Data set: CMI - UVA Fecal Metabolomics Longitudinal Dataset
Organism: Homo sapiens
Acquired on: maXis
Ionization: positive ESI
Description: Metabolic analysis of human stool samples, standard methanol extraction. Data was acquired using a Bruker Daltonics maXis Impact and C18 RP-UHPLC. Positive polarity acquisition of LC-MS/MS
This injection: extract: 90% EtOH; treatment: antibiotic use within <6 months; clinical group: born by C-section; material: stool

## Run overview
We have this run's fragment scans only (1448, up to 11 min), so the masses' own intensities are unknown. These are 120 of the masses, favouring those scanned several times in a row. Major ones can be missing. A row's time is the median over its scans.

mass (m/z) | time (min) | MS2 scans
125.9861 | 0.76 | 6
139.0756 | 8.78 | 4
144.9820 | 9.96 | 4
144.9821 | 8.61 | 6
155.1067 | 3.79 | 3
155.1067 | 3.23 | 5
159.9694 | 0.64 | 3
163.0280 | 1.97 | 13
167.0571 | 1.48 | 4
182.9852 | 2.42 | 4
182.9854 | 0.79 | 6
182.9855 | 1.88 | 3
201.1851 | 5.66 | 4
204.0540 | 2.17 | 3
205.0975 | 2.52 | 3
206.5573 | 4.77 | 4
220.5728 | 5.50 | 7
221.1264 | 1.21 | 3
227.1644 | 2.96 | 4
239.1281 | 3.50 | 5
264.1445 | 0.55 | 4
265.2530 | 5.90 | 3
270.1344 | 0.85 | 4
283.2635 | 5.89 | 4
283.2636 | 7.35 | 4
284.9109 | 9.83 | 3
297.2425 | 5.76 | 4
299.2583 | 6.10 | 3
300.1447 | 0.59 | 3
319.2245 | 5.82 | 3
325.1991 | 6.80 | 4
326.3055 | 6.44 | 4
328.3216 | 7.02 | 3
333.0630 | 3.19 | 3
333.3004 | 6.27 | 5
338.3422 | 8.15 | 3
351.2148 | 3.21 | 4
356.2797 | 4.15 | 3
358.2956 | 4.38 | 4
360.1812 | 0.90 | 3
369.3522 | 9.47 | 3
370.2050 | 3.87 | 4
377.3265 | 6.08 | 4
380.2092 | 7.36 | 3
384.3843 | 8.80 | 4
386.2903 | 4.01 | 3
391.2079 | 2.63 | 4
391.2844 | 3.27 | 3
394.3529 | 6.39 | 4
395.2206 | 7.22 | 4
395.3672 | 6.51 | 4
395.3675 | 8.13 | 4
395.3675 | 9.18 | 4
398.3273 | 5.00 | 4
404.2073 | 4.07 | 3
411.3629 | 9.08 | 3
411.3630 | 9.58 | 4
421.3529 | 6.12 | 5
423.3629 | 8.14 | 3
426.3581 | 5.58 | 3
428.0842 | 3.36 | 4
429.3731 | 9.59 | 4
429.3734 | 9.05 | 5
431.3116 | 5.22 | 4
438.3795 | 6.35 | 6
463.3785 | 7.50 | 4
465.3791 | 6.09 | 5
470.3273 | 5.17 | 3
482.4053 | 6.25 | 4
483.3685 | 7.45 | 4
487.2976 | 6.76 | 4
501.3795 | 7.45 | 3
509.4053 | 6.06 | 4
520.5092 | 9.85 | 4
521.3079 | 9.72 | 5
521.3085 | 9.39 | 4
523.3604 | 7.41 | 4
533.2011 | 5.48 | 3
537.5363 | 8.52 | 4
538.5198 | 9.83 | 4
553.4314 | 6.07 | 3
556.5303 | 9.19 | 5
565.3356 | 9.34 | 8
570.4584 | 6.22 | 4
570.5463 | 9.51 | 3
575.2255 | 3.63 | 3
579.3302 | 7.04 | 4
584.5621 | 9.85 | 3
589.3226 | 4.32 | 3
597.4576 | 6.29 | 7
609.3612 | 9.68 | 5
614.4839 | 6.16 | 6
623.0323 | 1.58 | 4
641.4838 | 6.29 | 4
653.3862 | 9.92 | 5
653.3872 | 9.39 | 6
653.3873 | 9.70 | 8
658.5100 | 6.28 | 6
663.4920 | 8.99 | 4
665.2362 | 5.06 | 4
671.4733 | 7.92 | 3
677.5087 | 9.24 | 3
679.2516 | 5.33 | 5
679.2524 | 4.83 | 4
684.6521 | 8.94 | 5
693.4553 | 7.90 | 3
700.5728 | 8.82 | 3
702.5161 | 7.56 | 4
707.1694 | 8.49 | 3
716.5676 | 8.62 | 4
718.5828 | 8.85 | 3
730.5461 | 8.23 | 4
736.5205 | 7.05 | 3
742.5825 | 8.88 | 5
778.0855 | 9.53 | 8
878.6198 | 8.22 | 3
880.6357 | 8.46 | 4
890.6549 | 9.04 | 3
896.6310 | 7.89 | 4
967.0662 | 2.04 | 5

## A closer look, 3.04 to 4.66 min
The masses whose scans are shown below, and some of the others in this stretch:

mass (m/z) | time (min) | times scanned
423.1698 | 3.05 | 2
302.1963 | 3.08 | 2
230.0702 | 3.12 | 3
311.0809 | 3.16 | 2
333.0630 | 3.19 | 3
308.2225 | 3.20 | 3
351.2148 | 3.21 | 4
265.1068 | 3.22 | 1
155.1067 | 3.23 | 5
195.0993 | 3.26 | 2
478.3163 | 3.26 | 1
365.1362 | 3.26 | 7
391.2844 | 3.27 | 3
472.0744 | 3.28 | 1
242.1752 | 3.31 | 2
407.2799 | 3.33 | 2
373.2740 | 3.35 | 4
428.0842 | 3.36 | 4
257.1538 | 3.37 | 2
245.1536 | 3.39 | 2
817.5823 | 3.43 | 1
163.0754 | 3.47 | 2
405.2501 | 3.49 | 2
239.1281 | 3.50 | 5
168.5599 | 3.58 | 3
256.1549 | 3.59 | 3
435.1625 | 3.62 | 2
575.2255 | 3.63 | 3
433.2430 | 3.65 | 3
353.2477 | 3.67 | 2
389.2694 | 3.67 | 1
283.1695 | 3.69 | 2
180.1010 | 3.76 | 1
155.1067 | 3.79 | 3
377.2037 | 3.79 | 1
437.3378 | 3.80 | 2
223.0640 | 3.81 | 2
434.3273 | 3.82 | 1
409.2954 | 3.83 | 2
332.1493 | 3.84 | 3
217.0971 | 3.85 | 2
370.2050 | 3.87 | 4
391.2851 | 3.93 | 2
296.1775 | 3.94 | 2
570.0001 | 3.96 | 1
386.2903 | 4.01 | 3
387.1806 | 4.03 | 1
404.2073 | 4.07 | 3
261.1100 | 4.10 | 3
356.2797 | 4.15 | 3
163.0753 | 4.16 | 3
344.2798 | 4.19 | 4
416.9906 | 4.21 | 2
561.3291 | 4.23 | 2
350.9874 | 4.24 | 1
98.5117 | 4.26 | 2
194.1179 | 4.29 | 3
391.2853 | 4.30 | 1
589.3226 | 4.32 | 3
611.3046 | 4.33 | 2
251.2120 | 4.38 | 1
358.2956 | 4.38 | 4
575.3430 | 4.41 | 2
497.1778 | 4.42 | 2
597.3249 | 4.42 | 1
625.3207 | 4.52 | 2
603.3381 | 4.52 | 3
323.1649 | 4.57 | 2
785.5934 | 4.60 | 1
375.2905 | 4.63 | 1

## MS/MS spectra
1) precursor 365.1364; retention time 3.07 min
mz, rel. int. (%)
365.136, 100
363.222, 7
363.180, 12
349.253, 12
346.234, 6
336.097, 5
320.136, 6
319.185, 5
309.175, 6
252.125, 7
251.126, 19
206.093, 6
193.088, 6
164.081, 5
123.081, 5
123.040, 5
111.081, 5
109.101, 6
Best ion formula, uncertain: C20H22NaO5+.

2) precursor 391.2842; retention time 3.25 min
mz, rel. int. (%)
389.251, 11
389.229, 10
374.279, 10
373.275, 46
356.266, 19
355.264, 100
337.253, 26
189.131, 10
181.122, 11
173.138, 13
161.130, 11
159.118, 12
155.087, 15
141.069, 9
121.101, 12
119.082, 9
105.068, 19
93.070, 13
The ion is C24H39O4+. Class: Steroids and steroid derivatives.
Peak assignments: 373.275 = C24H37O3+ (H2O lost); 355.264 = C24H35O2+ (2 H2O lost); 337.253 = C24H33O+ (3 H2O lost); 181.122 = C11H17O2+; 141.069 = C11H9+; 121.101 = C9H13+; 93.070 = C7H9+

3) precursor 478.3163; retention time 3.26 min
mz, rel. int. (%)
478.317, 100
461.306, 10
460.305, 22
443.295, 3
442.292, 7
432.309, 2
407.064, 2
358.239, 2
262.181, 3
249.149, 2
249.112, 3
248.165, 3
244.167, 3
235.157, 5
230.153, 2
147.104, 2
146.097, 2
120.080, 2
The ion is C27H44NO6+.
Candidates for C27H43NO6 [M+H]+, with the chance of each: Pingbeimine C, CC1CCC2N(C1)CC1C(C(O)CC3(O)C1CC1C3C(O)C(=O)C3CC(O)CCC31C)C2(C)O, p=20%; CC1CCC2N(C1)CC1CC3CC4C(C(O)C(=O)C5CC(O)CCC54C)C3(O)C(O)C1C2(C)O, p=4%; other, p=76%
Peak assignments: 478.317 = C27H44NO6+ precursor; 460.305 = C27H42NO5+ (H2O lost); 358.239 = C22H32NO3+; 262.181 = C16H24NO2+; 249.149 = C15H21O3+; 249.112 = C14H17O4+; 248.165 = C15H22NO2+; 235.157 = C14H21NO2+•; 230.153 = C15H20NO+; 147.104 = C10H13N+•; 146.097 = C10H12N+; 120.080 = C8H10N+

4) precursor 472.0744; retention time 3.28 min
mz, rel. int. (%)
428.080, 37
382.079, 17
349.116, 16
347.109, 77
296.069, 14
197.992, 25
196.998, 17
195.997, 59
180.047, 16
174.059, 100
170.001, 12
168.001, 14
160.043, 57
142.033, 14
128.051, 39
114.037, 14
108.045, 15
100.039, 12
[M+H]+ of C19H19ClFN3O6S, probably Cc1onc(-c2c(F)cccc2Cl)c1C(=O)NC(C(=O)O)C1NC(C(=O)O)C(C)(C)S1. Class: Carboxylic acids and derivatives.
Candidates for C19H19ClFN3O6S [M+H]+, with the chance of each: Cc1onc(-c2c(F)cccc2Cl)c1C(=O)NC(C(=O)O)C1NC(C(=O)O)C(C)(C)S1, p=76%; other, p=24%
Peak assignments: 197.992 = C3H5ClN3O5+; 174.059 = C7H12NO2S+; 168.001 = C8H4ClFN+; 160.043 = C6H10NO2S+ (piece *C1NC(C(=O)O)C(C)(C)S1); 128.051 = C6H7FNO+; 114.037 = C5H8NS+; 100.039 = C4H6NO2+

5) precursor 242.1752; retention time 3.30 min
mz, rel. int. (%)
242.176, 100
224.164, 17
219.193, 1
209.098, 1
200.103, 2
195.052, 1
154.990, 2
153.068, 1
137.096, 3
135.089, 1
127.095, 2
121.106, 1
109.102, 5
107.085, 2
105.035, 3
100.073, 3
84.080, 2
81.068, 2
The ion is C13H24NO3+.
Peak assignments: 242.176 = C13H24NO3+ precursor; 224.164 = C13H22NO2+ (H2O lost); 137.096 = C9H13O+; 109.102 = C8H13+; 107.085 = C8H11+; 84.080 = C5H10N+

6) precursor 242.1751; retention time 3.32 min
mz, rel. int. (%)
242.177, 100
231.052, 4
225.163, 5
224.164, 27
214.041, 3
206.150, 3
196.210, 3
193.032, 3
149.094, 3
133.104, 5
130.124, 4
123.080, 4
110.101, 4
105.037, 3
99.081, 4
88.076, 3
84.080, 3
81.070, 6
Neutral losses: H2O to 224.164. Formula candidates: C13H24NO3+, score 0.91. Top candidate: [M+H]+ of C13H23NO3. Assuming C13H24NO3+: assigned ions: 224.164 C13H22NO2+, 123.080 C8H11O+, 99.081 C6H11O+, 88.076 C4H10NO+, 81.070 C6H9+. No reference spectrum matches.

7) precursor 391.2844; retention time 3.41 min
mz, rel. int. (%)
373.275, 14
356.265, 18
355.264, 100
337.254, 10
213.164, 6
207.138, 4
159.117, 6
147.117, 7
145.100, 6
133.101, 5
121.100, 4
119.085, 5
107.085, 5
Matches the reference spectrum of cholic acid. Formula C24H40O5, ion [M+H-H2O]+, structure CC(CCC(=O)O)C1CCC2C3C(O)CC4CC(O)CCC4(C)C3CC(O)C12C. The spectrum does not separate it from Muricholic acid (CC(CCC(=O)O)C1CCC2C3C(O)C(O)C4CC(O)CCC4(C)C3CCC12C). Compound class: Steroids and steroid derivatives.
Peak assignments: 373.275 = C24H37O3+ (H2O lost); 355.264 = C24H35O2+ (2 H2O lost); 213.164 = C16H21+; 207.138 = C13H19O2+; 159.117 = C12H15+; 147.117 = C11H15+; 145.100 = C11H13+; 133.101 = C10H13+; 121.100 = C9H13+; 107.085 = C8H11+

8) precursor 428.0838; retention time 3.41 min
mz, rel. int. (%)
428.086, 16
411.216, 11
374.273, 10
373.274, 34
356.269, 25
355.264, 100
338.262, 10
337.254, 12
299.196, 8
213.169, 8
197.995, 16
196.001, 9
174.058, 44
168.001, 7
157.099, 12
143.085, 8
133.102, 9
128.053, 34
The ion is C18H20ClFN3O4S+. This scan alone may not settle the call. Some main peaks are unassigned, so the spectrum may be mixed.

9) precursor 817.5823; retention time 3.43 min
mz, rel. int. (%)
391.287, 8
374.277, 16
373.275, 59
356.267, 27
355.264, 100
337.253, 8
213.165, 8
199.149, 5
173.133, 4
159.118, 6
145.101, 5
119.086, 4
The ion is C48H81O10+. Class: Steroids and steroid derivatives.
Peak assignments: 373.275 = C24H37O3+; 355.264 = C24H35O2+; 337.253 = C24H33O+; 199.149 = C15H19+; 173.133 = C13H17+; 159.118 = C12H15+; 145.101 = C11H13+; 119.086 = C9H11+

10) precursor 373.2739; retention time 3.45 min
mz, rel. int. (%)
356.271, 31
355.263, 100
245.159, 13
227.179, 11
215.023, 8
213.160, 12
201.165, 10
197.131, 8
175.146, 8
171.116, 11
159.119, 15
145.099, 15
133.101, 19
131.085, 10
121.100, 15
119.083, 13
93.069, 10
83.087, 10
Comes out with scan 7, and together they fit one molecule, C24H40O5, as [M+H-H2O]+ there and [M+H-2H2O]+ here. The ion is then C24H37O3+.
Peak assignments: 356.271 = C24H36O2+•; 355.263 = C24H35O2+ (H2O lost); 227.179 = C17H23+; 133.101 = C10H13+; 131.085 = C10H11+; 93.069 = C7H9+; 83.087 = C6H11+

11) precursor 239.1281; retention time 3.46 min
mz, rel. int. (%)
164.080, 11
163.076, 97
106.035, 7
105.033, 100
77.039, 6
Ion C13H19O4+, likely [M+H]+ of C13H18O4; structure open. Class: Benzene and substituted derivatives.
Peak assignments: 163.076 = C10H11O2+ (C3H8O2 lost); 105.033 = C7H5O+; 77.039 = C6H5+

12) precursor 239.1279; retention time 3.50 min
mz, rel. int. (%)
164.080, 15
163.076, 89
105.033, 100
Ion C13H19O4+, likely [M+H]+ of C13H18O4; structure open. Class: Benzene and substituted derivatives.
Peak assignments: 163.076 = C10H11O2+ (C3H8O2 lost); 105.033 = C7H5O+

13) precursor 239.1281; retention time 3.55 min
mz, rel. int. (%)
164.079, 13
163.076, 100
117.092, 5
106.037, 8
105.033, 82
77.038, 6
Ion C13H19O4+, likely [M+H]+ of C13H18O4; structure open. Class: Benzene and substituted derivatives.
Peak assignments: 163.076 = C10H11O2+ (C3H8O2 lost); 117.092 = C6H13O2+; 105.033 = C7H5O+; 77.038 = C6H5+

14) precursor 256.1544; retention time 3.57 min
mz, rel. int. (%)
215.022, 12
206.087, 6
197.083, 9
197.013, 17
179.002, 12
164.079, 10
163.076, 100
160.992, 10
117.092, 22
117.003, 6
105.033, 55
Ion C13H22NO4+, likely [M+NH4]+ of C13H18O4; structure open. Class: Benzene and substituted derivatives.
Candidates for C13H18O4 [M+NH4]+, with the chance of each: 1-(2-hydroxypropoxy)propan-2-yl benzoate, CC(O)COCC(C)OC(=O)c1ccccc1, p=28%; 1-(1-hydroxypropan-2-yloxy)propan-2-yl benzoate, CC(CO)OCC(C)OC(=O)c1ccccc1, p=9%; 2-(2-hydroxypropoxy)propyl benzoate, CC(O)COC(C)COC(=O)c1ccccc1, p=7%; 2-(1-hydroxypropan-2-yloxy)propyl benzoate, CC(CO)OC(C)COC(=O)c1ccccc1, p=3%; other, p=53%
Peak assignments: 163.076 = C10H11O2+; 117.092 = C6H13O2+; 105.033 = C7H5O+

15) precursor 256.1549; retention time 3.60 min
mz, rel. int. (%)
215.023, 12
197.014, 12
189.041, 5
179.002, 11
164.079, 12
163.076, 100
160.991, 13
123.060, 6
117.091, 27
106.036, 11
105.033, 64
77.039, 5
Ion C13H22NO4+, likely [M+NH4]+ of C13H18O4; structure open. Class: Benzene and substituted derivatives.
Candidates for C13H18O4 [M+NH4]+, with the chance of each: 1-(2-hydroxypropoxy)propan-2-yl benzoate, CC(O)COCC(C)OC(=O)c1ccccc1, p=28%; 1-(1-hydroxypropan-2-yloxy)propan-2-yl benzoate, CC(CO)OCC(C)OC(=O)c1ccccc1, p=9%; 2-(2-hydroxypropoxy)propyl benzoate, CC(O)COC(C)COC(=O)c1ccccc1, p=7%; 2-(1-hydroxypropan-2-yloxy)propyl benzoate, CC(CO)OC(C)COC(=O)c1ccccc1, p=3%; other, p=53%
Peak assignments: 163.076 = C10H11O2+; 117.091 = C6H13O2+; 105.033 = C7H5O+; 77.039 = C6H5+

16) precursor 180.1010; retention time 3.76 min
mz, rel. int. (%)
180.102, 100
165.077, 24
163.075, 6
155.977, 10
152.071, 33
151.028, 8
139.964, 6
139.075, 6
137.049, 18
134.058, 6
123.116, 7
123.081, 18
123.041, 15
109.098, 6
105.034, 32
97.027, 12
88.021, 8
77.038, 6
The ion is C10H14NO2+. This scan alone may not settle the call.

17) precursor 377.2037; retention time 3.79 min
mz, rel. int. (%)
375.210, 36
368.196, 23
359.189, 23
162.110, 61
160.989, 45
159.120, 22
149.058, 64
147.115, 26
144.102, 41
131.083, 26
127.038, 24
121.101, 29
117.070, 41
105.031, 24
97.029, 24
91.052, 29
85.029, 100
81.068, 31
By mass alone: 144.102 C7H14NO2+, 121.101 C9H13+, 117.070 C9H9+, 97.029 C5H5O2+, 85.029 C4H5O2+. No formula scored well. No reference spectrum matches.

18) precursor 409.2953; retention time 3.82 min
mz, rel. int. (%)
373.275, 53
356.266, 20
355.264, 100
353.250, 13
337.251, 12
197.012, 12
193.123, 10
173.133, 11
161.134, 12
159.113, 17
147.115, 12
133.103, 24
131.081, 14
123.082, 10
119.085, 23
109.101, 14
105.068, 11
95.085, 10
The ion is C24H41O5+. Class: Steroids and steroid derivatives.
Candidates for C24H40O5 [M+H]+, with the chance of each: Muricholic acid, CC(CCC(=O)O)C1CCC2C3C(O)C(O)C4CC(O)CCC4(C)C3CCC12C, p=13%; 1,3,12-Trihydroxycholan-24-oic acid, CC(CCC(=O)O)C1CCC2C3CCC4CC(O)CC(O)C4(C)C3CC(O)C12C, p=5%; cholic acid, CC(CCC(=O)O)C1CCC2C3C(O)CC4CC(O)CCC4(C)C3CC(O)C12C, p=3%; other, p=79%
Peak assignments: 373.275 = C24H37O3+ (2 H2O lost); 355.264 = C24H35O2+ (3 H2O lost); 193.123 = C12H17O2+; 173.133 = C13H17+; 119.085 = C9H11+; 109.101 = C8H13+; 95.085 = C7H11+

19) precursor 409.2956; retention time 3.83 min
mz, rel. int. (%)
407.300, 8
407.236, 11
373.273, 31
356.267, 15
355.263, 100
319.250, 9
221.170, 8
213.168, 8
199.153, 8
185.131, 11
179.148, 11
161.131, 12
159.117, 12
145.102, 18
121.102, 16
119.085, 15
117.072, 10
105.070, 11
The ion is C24H41O5+. Class: Steroids and steroid derivatives.
Candidates for C24H40O5 [M+H]+, with the chance of each: Muricholic acid, CC(CCC(=O)O)C1CCC2C3C(O)C(O)C4CC(O)CCC4(C)C3CCC12C, p=7%; 1,3,12-Trihydroxycholan-24-oic acid, CC(CCC(=O)O)C1CCC2C3CCC4CC(O)CC(O)C4(C)C3CC(O)C12C, p=5%; cholic acid, CC(CCC(=O)O)C1CCC2C3C(O)CC4CC(O)CCC4(C)C3CC(O)C12C, p=4%; other, p=84%
Peak assignments: 373.273 = C24H37O3+ (2 H2O lost); 355.263 = C24H35O2+ (3 H2O lost); 159.117 = C12H15+; 145.102 = C11H13+; 119.085 = C9H11+; 105.070 = C8H9+

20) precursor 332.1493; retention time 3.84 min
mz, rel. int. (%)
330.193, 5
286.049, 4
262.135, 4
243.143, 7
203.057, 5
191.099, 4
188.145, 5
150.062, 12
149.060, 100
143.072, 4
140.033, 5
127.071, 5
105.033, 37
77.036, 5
The ion is C18H22NO5+.
Peak assignments: 149.060 = C9H9O2+; 105.033 = C7H5O+

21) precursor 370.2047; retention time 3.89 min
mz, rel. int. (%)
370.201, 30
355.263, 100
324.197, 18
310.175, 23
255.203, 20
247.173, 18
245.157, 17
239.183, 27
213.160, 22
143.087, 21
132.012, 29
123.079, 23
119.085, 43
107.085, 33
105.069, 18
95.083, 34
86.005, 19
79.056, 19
By mass alone: 119.085 C9H11+. No formula scored well. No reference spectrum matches.

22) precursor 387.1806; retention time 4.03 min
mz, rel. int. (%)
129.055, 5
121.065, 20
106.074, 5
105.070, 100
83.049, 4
Tentatively Cc1ccc(C2OC3COC(c4ccc(C)cc4)OC3C(C(O)CO)O2)cc1 (C22H26O6, [M+H]+).
Candidates for C22H26O6 [M+H]+, with the chance of each: Cc1ccc(C2OC3COC(c4ccc(C)cc4)OC3C(C(O)CO)O2)cc1, p=50%; Cc1ccc(C2OCC(C3OC(c4ccc(C)cc4)OC3C(O)CO)O2)cc1, p=5%; Cc1ccc(C2OCC(C(O)C(O)C3COC(c4ccc(C)cc4)O3)O2)cc1, p=4%; other, p=41%
Peak assignments: 129.055 = C6H9O3+; 121.065 = C8H9O+; 105.070 = C8H9+; 83.049 = C5H7O+

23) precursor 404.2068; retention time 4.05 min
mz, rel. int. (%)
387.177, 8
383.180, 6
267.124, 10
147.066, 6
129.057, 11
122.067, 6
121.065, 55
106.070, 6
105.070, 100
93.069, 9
Appears at about the same time as scan 22, and together they fit one molecule, C22H26O6, as [M+H]+ there and [M+NH4]+ here. So this ion is probably C22H30NO6+.
Candidates for C22H26O6 [M+NH4]+, with the chance of each: Cc1ccc(C2OC3COC(c4ccc(C)cc4)OC3C(C(O)CO)O2)cc1, p=46%; Cc1ccc(C2OCC(C(O)C(O)C3COC(c4ccc(C)cc4)O3)O2)cc1, p=8%; Cc1ccccc1C1OC2COC(c3ccccc3C)OC2C(C(O)CO)O1, p=5%; Cc1ccc(C2OCC(C3OC(c4ccc(C)cc4)OC3C(O)CO)O2)cc1, p=5%; other, p=36%
Peak assignments: 147.066 = C6H11O4+; 121.065 = C8H9O+; 105.070 = C8H9+; 93.069 = C7H9+

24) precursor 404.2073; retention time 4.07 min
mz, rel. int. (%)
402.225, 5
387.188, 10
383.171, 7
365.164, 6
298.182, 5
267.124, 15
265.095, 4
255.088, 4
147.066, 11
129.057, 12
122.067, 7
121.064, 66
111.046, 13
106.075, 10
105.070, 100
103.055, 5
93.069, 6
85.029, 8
Comes out with scan 22, and the two masses fit one molecule, C22H26O6, as [M+H]+ there and [M+NH4]+ here. The ion is then C22H30NO6+.
Candidates for C22H26O6 [M+NH4]+, with the chance of each: Cc1ccc(C2OC3COC(c4ccc(C)cc4)OC3C(C(O)CO)O2)cc1, p=46%; Cc1ccc(C2OCC(C(O)C(O)C3COC(c4ccc(C)cc4)O3)O2)cc1, p=8%; Cc1ccccc1C1OC2COC(c3ccccc3C)OC2C(C(O)CO)O1, p=5%; Cc1ccc(C2OCC(C3OC(c4ccc(C)cc4)OC3C(O)CO)O2)cc1, p=5%; other, p=36%
Peak assignments: 147.066 = C6H11O4+; 121.064 = C8H9O+; 105.070 = C8H9+; 103.055 = C8H7+; 93.069 = C7H9+; 85.029 = C4H5O2+

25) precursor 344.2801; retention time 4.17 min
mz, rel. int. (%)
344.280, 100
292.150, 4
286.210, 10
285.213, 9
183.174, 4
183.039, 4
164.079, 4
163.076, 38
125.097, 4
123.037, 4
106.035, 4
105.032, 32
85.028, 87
The ion is C19H38NO4+. Class: Fatty Acyls.
Peak assignments: 344.280 = C19H38NO4+ precursor; 183.174 = C12H23O+; 163.076 = C10H11O2+; 85.028 = C4H5O2+

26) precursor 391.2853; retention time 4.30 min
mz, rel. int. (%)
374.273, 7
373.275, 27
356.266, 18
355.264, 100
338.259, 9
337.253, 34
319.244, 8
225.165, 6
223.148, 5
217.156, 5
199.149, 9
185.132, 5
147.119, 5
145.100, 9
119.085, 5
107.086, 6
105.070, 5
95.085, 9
The ion is C24H39O4+. Class: Steroids and steroid derivatives.
Peak assignments: 373.275 = C24H37O3+ (H2O lost); 355.264 = C24H35O2+ (2 H2O lost); 337.253 = C24H33O+ (3 H2O lost); 199.149 = C15H19+; 185.132 = C14H17+; 119.085 = C9H11+; 107.086 = C8H11+; 105.070 = C8H9+; 95.085 = C7H11+

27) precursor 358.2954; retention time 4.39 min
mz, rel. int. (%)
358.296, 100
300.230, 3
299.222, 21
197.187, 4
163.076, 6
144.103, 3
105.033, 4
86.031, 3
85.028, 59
acylcarnitine; CAR 13:0; C20H39NO4; [M+H]+.
Peak assignments: 358.296 = C20H40NO4+ precursor; 299.222 = C17H31O4+ (C3H9N lost); 163.076 = C10H11O2+; 105.033 = C7H5O+; 85.028 = C4H5O2+

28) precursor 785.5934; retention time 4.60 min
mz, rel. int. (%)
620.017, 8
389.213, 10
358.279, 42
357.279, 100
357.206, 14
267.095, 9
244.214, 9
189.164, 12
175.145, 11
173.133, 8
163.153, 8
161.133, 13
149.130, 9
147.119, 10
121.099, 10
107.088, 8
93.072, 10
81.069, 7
The ion is C48H81O8+.
Peak assignments: 357.279 = C24H37O2+; 357.206 = C22H29O4+; 189.164 = C14H21+; 173.133 = C13H17+; 161.133 = C12H17+

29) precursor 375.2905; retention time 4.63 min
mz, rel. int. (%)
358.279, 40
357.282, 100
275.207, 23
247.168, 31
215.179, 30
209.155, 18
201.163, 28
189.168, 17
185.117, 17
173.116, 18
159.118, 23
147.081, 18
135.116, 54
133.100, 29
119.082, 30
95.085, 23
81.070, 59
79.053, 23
Best ion formula, uncertain: C24H39O3+.

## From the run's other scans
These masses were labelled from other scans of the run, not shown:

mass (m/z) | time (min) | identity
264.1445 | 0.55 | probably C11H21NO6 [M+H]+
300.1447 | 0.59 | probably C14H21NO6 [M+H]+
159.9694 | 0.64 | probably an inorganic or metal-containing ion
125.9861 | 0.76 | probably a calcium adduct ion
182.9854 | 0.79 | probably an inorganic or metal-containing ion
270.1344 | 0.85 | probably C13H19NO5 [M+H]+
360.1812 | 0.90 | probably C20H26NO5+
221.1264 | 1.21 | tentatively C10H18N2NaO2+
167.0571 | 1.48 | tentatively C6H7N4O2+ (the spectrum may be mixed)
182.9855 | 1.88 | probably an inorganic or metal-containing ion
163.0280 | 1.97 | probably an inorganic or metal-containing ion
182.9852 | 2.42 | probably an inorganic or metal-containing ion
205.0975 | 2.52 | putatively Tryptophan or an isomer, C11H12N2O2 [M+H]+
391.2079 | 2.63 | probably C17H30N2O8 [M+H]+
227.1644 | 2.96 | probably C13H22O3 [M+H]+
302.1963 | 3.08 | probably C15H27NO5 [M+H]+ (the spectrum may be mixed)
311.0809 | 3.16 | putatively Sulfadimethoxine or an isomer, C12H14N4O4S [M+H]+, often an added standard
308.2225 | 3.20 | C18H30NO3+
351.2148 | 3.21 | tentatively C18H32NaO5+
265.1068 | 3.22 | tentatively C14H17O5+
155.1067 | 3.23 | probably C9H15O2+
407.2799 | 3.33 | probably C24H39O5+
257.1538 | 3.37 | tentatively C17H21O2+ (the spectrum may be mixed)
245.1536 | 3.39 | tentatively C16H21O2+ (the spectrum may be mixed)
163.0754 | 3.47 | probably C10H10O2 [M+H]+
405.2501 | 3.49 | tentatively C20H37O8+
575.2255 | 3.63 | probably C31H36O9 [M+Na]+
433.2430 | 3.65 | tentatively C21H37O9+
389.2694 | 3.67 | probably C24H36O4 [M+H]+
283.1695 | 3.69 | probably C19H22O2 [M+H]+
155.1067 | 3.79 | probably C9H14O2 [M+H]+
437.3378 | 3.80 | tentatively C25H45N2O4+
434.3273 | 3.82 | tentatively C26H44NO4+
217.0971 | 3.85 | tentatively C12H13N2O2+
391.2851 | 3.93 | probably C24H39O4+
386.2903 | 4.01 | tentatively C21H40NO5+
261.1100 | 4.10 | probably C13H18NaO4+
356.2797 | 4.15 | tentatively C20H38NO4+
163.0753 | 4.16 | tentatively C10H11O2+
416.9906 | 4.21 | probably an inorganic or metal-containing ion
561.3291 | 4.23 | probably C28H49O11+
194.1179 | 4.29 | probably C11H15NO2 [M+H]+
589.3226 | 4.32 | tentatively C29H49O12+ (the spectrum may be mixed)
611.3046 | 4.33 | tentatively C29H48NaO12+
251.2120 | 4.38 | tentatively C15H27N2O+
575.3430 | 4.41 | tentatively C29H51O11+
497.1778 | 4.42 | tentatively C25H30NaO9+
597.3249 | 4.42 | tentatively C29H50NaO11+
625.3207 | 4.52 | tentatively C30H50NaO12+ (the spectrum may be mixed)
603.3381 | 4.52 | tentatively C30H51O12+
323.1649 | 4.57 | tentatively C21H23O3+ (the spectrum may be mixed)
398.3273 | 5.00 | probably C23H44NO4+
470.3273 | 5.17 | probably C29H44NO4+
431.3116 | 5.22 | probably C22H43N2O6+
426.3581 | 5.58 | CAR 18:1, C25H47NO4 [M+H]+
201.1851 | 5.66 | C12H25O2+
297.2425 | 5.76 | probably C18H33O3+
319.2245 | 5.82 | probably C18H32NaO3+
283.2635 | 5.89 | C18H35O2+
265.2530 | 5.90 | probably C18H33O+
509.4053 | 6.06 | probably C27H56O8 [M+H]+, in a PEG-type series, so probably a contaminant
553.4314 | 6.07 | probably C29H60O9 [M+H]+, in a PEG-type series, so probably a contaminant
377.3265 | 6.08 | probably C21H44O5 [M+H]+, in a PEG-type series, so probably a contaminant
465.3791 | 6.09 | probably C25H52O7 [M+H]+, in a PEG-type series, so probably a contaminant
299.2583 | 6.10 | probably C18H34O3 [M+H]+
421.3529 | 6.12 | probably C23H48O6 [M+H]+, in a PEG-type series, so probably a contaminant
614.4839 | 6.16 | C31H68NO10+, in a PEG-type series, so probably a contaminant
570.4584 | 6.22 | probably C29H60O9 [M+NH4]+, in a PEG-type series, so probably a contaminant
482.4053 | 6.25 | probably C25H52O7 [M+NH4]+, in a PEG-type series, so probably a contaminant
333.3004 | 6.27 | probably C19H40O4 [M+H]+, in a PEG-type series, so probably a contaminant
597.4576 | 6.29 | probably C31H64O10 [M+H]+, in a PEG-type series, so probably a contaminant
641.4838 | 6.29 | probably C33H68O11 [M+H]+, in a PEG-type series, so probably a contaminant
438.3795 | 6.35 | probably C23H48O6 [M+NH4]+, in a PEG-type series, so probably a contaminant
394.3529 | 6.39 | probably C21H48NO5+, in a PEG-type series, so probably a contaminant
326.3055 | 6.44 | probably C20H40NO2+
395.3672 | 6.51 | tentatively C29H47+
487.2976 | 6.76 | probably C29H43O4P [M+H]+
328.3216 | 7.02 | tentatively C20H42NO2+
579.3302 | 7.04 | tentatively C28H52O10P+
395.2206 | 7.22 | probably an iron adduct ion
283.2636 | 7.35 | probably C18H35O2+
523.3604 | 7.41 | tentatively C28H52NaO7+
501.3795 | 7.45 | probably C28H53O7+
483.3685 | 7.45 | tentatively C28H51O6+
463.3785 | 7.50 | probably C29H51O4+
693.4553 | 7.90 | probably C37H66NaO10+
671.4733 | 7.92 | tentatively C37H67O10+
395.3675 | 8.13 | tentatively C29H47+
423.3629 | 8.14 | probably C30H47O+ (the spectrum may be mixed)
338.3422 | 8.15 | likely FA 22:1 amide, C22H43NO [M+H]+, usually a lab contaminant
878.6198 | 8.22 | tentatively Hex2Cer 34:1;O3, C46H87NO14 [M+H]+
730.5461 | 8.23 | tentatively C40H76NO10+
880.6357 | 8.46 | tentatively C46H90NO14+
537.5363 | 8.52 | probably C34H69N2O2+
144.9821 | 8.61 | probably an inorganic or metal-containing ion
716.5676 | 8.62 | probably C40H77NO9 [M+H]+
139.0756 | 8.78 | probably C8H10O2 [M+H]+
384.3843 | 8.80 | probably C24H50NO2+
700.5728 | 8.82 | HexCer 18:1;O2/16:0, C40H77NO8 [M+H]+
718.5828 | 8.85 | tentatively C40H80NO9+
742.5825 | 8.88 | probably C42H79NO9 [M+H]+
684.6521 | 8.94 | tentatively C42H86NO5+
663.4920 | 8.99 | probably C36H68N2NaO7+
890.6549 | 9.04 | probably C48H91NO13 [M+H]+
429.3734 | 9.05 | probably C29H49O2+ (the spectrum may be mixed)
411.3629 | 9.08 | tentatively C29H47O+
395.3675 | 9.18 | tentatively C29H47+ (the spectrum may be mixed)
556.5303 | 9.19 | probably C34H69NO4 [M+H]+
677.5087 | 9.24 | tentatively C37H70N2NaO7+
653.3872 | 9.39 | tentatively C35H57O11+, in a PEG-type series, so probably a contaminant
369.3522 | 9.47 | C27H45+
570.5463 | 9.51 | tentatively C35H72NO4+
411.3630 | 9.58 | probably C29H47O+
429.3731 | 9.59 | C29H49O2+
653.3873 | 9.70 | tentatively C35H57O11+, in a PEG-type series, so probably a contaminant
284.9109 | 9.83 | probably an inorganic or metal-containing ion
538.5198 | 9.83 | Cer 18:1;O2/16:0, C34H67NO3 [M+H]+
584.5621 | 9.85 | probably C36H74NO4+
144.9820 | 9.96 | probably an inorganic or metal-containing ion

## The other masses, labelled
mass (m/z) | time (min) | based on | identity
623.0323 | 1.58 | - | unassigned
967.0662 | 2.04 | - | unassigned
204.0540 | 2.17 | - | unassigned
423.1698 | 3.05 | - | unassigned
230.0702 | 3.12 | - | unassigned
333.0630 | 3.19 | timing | probably [M+Na]+ of the molecule that gives 311.0809 (putatively Sulfadimethoxine or an isomer), often an added standard
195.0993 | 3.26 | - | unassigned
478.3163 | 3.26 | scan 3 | C27H44NO6+
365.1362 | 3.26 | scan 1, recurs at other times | tentatively C20H22NaO5+ (perhaps background, or a peak's tail)
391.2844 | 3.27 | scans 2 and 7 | putatively cholic acid or an isomer, C24H40O5 [M+H-H2O]+
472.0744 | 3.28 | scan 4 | likely Cc1onc(-c2c(F)cccc2Cl)c1C(=O)NC(C(=O)O)C1NC(C(=O)O)C(C)(C)S1, C19H19ClFN3O6S [M+H]+
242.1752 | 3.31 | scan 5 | C13H24NO3+
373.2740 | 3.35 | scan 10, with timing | probably [M+H-2H2O]+ of the molecule that gives 391.2844 (putatively cholic acid or an isomer)
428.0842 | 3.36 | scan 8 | probably C18H20ClFN3O4S+ (the spectrum may be mixed)
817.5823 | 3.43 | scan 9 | C48H81O10+
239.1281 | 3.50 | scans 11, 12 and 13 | probably C13H18O4 [M+H]+
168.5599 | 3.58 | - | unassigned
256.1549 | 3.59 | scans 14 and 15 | probably C13H18O4 [M+NH4]+
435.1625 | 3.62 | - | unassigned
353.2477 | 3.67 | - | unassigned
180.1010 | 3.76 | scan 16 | probably C10H14NO2+
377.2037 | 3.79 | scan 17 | unassigned
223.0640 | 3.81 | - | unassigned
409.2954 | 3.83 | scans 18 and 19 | C24H41O5+
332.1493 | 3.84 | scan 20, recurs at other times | C18H22NO5+ (perhaps background, or a peak's tail)
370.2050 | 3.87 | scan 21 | unassigned
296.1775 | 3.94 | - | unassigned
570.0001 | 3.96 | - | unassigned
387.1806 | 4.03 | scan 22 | tentatively Cc1ccc(C2OC3COC(c4ccc(C)cc4)OC3C(C(O)CO)O2)cc1, C22H26O6 [M+H]+
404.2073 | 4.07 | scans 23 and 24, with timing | probably [M+NH4]+ of the molecule that gives 387.1806 (C22H26O6)
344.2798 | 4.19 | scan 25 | C19H38NO4+
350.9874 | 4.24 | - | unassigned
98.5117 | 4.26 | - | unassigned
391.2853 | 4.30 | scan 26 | C24H39O4+
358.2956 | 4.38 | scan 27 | CAR 13:0, C20H39NO4 [M+H]+
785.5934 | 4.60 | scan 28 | C48H81O8+
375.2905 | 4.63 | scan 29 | tentatively C24H39O3+
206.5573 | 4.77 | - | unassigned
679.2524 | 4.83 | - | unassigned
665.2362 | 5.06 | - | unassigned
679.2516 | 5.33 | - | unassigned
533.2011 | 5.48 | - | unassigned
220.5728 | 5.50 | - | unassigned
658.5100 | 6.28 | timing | probably [M+NH4]+ of the molecule that gives 641.4838 (C33H68O11), in a PEG-type series, so probably a contaminant
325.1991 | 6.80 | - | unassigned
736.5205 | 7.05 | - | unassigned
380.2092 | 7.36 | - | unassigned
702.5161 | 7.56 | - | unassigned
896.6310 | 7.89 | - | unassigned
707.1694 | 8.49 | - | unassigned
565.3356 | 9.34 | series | probably an ethoxylated polymer, in a series with steps of C2H4O
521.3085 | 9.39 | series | probably an ethoxylated polymer, in a series with steps of C2H4O
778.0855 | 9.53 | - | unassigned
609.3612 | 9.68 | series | probably an ethoxylated polymer, in a series with steps of C2H4O
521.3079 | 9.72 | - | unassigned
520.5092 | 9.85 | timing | probably [M+H-H2O]+ of the molecule that gives 538.5198 (Cer 18:1;O2/16:0)
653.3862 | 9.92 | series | probably an ethoxylated polymer, in a series with steps of C2H4O

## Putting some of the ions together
- At 3.16 min, 2 masses probably come from one molecule, putatively Sulfadimethoxine or an isomer (C12H14N4O4S), often an added standard: 311.0809 [M+H]+ and 333.0630 [M+Na]+.
- At 3.27 min, 2 masses probably come from one molecule, putatively cholic acid or an isomer (C24H40O5): 391.2844 [M+H-H2O]+ and 373.2740 [M+H-2H2O]+.
- At 4.03 min, 2 masses probably come from one molecule, tentatively Cc1ccc(C2OC3COC(c4ccc(C)cc4)OC3C(C(O)CO)O2)cc1 (C22H26O6): 387.1806 [M+H]+ and 404.2073 [M+NH4]+.
- At 6.29 min, 2 masses probably come from one molecule, C33H68O11, in a PEG-type series, so probably a contaminant: 641.4838 [M+H]+ and 658.5100 [M+NH4]+.
- At 9.83 min, 2 masses probably come from one molecule, Cer 18:1;O2/16:0 (C34H67NO3): 538.5198 [M+H]+ and 520.5092 [M+H-H2O]+.